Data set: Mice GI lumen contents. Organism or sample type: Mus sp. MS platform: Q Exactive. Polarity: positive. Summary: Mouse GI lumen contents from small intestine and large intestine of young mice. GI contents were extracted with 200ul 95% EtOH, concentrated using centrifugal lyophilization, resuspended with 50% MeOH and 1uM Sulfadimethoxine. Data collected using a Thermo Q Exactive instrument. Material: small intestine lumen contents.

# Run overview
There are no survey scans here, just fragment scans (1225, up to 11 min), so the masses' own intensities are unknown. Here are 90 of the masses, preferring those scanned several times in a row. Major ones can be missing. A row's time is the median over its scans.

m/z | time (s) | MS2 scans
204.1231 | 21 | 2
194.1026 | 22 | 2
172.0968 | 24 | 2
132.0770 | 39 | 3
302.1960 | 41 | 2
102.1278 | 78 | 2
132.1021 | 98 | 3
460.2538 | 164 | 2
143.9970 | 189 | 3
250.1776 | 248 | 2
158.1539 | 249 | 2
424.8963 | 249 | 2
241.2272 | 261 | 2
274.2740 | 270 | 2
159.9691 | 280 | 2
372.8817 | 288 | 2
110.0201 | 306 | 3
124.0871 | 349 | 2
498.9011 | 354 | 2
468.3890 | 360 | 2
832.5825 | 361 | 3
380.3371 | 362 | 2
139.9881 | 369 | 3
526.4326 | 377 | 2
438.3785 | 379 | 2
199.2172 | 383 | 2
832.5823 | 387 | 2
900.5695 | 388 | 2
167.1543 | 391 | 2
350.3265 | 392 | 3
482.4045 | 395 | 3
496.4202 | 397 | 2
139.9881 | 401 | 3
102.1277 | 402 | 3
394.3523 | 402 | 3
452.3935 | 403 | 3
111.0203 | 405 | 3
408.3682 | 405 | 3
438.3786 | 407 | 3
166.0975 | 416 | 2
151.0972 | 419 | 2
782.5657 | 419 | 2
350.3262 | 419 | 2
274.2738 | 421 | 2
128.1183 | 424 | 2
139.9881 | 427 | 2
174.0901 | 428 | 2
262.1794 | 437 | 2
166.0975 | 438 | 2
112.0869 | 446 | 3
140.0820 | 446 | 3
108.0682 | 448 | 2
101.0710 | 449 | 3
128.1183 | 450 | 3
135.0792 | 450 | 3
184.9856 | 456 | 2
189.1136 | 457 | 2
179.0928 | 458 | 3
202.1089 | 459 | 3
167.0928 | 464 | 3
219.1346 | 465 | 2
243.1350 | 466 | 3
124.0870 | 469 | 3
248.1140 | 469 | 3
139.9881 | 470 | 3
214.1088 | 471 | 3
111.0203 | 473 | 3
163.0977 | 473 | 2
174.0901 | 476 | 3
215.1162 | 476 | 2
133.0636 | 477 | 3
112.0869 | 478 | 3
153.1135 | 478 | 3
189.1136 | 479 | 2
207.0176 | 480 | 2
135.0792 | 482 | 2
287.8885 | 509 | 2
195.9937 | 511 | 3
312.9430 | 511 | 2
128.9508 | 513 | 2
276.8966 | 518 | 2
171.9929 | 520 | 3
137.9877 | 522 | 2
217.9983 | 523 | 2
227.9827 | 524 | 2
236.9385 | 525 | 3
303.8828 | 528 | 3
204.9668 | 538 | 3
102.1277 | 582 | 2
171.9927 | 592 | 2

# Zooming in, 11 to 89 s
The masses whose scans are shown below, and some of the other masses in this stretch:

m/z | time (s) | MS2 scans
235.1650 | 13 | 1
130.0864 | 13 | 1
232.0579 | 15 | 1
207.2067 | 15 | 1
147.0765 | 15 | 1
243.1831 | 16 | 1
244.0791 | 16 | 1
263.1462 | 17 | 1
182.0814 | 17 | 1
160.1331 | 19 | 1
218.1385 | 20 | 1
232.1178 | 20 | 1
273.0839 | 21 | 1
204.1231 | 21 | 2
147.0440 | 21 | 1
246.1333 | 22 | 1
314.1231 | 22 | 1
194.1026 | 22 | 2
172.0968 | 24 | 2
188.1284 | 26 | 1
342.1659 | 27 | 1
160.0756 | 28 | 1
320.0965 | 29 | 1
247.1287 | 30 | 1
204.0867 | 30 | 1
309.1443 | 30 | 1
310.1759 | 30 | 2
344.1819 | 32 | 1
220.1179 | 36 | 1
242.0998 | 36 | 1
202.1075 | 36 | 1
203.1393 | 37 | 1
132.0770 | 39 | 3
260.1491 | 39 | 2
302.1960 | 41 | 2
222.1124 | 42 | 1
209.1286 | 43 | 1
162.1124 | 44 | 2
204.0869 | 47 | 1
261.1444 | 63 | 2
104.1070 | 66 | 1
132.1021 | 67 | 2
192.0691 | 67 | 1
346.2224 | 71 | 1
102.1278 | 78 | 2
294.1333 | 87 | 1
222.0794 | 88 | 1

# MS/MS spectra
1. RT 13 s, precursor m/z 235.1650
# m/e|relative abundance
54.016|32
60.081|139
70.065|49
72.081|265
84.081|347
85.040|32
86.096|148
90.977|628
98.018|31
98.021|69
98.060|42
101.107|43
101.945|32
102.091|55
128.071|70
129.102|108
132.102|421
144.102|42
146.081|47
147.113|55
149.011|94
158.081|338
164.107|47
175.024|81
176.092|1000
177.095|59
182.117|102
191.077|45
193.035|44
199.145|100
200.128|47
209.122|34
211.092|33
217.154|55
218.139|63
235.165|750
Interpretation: The ion is C10H23N2O4+. (p = 0.95)

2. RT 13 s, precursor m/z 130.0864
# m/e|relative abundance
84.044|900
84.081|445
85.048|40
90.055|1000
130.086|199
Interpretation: C6H12NO2+; most likely C6H11NO2 as [M+H]+. No structure assigned. (p = 0.86). Class: Carboxylic acids and derivatives.
Chance of each structure for C6H11NO2 [M+H]+: 2-(prop-1-en-2-ylamino)propanoic acid, C=C(C)NC(C)C(=O)O (17%) | not listed (83%)

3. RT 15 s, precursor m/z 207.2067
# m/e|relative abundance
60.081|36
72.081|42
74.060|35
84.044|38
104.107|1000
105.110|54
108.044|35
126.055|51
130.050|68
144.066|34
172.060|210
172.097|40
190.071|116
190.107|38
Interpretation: Possibly a dimer of the ion at 104.107. Low-mass fragments fit 104.107 C5H14NO+.

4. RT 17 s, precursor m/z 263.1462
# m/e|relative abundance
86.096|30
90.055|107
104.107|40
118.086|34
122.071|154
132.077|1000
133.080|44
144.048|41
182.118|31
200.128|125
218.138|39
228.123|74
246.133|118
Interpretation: [2M+H]+ of C4H9N3O2, probably Creatine, CN(CC(=O)O)C(=N)N. (p = 0.78) Class: Carboxylic acids and derivatives. This ion alone may not settle the call.

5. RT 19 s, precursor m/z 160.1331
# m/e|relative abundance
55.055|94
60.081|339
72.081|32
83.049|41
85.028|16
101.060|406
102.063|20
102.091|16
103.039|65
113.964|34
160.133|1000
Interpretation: The ion is C8H18NO2+. (p = 1.00)

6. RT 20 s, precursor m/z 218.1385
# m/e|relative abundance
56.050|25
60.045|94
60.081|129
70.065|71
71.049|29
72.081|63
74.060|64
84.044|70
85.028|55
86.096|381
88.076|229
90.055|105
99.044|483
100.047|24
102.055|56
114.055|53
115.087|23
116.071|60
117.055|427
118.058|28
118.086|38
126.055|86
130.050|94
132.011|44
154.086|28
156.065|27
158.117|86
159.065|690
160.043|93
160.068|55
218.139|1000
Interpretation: The ion is C10H20NO4+. (p = 0.99)

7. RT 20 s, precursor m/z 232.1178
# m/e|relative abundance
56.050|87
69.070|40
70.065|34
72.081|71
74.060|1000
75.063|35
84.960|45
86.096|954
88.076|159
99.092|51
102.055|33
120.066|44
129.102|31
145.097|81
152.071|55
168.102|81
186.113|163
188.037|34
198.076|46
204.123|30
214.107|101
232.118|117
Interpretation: The ion is C10H18NO5+. (p = 1.00) Class: Carboxylic acids and derivatives.

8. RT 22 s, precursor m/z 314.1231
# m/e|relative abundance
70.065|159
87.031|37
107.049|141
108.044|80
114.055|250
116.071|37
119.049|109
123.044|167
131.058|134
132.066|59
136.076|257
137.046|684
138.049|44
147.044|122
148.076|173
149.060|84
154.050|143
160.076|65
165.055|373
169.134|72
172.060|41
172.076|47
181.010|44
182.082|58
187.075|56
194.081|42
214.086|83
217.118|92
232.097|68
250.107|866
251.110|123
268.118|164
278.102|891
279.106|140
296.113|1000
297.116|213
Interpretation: C14H20NO7+; most likely C14H19NO7 as [M+H]+. No structure assigned. (p = 0.98). Class: Carboxylic acids and derivatives.
Chance of each structure for C14H19NO7 [M+H]+: O=C(O)C(Cc1ccc(O)cc1)NCC1(O)OCC(O)C1O (in silico) (13%) | O=C(O)C(Cc1ccc(O)cc1)NCC(=O)C(O)C(O)CO (in silico) (6%) | not listed (81%)

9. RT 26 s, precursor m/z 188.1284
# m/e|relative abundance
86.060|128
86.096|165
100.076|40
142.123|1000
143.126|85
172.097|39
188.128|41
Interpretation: C9H18NO3+; most likely C9H17NO3 as [M+H]+. No structure assigned. (p = 0.94). Class: Carboxylic acids and derivatives.
Chance of each structure for C9H17NO3 [M+H]+: 4-methyl-2-(propanoylamino)pentanoic acid, CCC(=O)NC(CC(C)C)C(=O)O (5%) | 4-methyl-2-(2-oxopropylamino)pentanoic acid, CC(=O)CNC(CC(C)C)C(=O)O (5%) | 3-methyl-2-(propanoylamino)pentanoic acid, CCC(=O)NC(C(=O)O)C(C)CC (in silico) (4%) | not listed (86%)

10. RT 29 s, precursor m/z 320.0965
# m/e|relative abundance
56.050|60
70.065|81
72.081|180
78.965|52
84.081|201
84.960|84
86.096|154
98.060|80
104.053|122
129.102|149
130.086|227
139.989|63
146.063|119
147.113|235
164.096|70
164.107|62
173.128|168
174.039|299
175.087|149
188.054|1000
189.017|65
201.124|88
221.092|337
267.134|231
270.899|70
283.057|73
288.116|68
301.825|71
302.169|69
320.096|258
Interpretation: C11H15N5NaO5+; most likely C11H15N5O5 as [M+Na]+. No structure assigned. This scan alone may not settle the call. (p = 0.75)

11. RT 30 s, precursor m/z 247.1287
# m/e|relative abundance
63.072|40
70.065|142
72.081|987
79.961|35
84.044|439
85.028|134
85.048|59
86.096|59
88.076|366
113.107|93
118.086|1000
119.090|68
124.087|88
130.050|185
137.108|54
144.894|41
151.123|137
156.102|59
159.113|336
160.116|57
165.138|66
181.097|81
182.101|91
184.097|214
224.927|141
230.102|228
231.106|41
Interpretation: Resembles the [M+H]+ spectrum of gamma-Glutamylleucine (CC(C)CC(NC(=O)CCC(N)C(=O)O)C(=O)O, m/z 261.1445); the precursor differs by -CH2. Ion C10H19N2O5+, neutral C10H18N2O5. The scaffold is a hypothesis.

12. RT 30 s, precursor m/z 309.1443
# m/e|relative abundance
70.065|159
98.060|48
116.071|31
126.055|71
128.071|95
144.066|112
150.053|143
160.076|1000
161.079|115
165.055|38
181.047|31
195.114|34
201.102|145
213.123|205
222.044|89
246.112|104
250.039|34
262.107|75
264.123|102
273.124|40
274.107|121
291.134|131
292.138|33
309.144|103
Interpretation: C15H21N2O5+; most likely C15H20N2O5 as [M+H]+. No structure assigned. (p = 0.85)

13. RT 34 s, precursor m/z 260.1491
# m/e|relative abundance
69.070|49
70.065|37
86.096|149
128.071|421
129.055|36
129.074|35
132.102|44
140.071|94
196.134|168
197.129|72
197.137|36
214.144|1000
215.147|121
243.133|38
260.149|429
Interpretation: C12H22NO5+; most likely C12H21NO5 as [M+H]+. No structure assigned. (p = 0.94) Class: Carboxylic acids and derivatives.

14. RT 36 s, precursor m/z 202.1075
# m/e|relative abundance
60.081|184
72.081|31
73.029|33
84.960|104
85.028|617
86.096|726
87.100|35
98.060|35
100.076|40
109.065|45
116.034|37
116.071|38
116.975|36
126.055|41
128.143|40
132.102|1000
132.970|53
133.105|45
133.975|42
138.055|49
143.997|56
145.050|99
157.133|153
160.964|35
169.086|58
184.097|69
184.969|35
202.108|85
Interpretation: The ion is C9H16NO4+. (p = 0.95) Class: Carboxylic acids and derivatives.

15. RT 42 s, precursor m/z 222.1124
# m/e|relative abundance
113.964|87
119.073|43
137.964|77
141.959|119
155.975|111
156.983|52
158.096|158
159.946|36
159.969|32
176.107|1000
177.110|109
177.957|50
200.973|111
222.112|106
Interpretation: C12H16NO3+; most likely C12H15NO3 as [M+H]+. No structure assigned. (p = 0.98).
Chance of each structure for C12H15NO3 [M+H]+: 2-(2-oxopropylamino)-3-phenylpropanoic acid, CC(=O)CNC(Cc1ccccc1)C(=O)O (15%) | not listed (85%)

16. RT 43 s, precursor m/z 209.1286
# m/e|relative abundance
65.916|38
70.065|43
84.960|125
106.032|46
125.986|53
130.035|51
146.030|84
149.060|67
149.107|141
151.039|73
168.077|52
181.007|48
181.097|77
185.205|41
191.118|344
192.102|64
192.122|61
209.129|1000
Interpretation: Ion formula probably C11H17N2O2+. (p = 0.90)

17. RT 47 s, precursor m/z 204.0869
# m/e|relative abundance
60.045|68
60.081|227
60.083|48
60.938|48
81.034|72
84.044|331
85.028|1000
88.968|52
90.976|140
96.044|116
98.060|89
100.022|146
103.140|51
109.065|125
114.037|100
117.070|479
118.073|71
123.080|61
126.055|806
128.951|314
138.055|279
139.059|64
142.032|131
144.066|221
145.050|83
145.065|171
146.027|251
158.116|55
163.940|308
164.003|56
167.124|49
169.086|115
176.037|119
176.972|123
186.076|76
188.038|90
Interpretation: Likely N-acetylglucosamine, CC(=O)NC1C(O)OC(CO)C(O)C1O or a close isomer (C8H15NO6, [M+H-H2O]+). (p = 0.73). Class: Organooxygen compounds. This scan alone may not settle the call.
Chance of each structure for C8H15NO6 [M+H-H2O]+: N-acetylglucosamine, CC(=O)NC1C(O)OC(CO)C(O)C1O (41%) | N-Acetyl-D-Mannosamine, CC(=O)NC(C=O)C(O)C(O)C(O)CO (4%) | not listed (55%)

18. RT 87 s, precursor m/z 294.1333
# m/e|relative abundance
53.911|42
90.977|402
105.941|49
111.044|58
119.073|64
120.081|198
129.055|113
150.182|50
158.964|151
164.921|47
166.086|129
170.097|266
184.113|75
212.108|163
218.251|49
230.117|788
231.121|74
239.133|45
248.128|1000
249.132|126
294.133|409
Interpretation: C15H20NO5+; most likely C15H19NO5 as [M+H]+. No structure assigned. (p = 0.90) Class: Carboxylic acids and derivatives.

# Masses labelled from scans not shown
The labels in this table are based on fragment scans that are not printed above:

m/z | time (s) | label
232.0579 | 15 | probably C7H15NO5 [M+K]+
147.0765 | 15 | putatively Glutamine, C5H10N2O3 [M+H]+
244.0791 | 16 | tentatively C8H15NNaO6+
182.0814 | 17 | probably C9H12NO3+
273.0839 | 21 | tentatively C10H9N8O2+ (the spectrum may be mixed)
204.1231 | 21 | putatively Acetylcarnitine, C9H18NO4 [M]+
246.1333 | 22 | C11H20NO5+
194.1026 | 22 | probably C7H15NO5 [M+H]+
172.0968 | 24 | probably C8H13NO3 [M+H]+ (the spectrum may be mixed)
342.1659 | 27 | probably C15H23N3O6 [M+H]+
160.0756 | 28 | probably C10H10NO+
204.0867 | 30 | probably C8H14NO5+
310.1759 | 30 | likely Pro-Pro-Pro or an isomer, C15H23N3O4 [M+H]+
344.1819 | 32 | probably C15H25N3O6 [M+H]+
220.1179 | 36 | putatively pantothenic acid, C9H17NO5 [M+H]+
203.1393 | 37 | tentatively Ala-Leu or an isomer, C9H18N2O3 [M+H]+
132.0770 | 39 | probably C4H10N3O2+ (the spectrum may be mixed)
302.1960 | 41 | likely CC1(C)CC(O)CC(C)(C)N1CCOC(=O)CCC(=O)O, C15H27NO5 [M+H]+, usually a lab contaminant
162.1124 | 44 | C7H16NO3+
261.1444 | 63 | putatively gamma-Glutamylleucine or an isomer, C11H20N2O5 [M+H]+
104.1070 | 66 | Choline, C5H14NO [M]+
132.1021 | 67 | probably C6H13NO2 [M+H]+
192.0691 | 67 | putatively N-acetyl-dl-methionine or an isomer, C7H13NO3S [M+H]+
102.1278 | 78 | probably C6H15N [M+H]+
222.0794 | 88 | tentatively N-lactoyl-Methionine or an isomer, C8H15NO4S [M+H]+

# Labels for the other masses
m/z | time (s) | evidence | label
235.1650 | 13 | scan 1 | C10H23N2O4+
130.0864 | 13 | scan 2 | probably C6H11NO2 [M+H]+
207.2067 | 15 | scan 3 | no label
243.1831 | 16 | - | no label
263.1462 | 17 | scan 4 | likely Creatine, C4H9N3O2 [2M+H]+
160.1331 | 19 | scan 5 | C8H18NO2+
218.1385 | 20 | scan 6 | C10H20NO4+
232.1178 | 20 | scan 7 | C10H18NO5+
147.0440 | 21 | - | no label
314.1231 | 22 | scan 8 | probably C14H19NO7 [M+H]+
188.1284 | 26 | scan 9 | probably C9H17NO3 [M+H]+
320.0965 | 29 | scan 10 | probably C11H15N5O5 [M+Na]+
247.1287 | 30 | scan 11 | probably C10H18N2O5 [M+H]+
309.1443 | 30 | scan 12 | probably C15H20N2O5 [M+H]+
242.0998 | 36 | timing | probably [M+Na]+ of the molecule that gives 220.1179 (putatively pantothenic acid)
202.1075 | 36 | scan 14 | C9H16NO4+
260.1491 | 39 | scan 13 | probably C12H21NO5 [M+H]+
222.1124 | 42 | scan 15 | probably C12H15NO3 [M+H]+
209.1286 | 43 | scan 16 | tentatively C11H17N2O2+
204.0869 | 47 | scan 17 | likely N-acetylglucosamine or an isomer, C8H15NO6 [M+H-H2O]+
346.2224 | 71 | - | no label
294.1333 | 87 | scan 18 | probably C15H19NO5 [M+H]+

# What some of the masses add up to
- At 36 s, 2 masses probably come from one molecule, putatively pantothenic acid (C9H17NO5): 220.1179 [M+H]+ and 242.0998 [M+Na]+.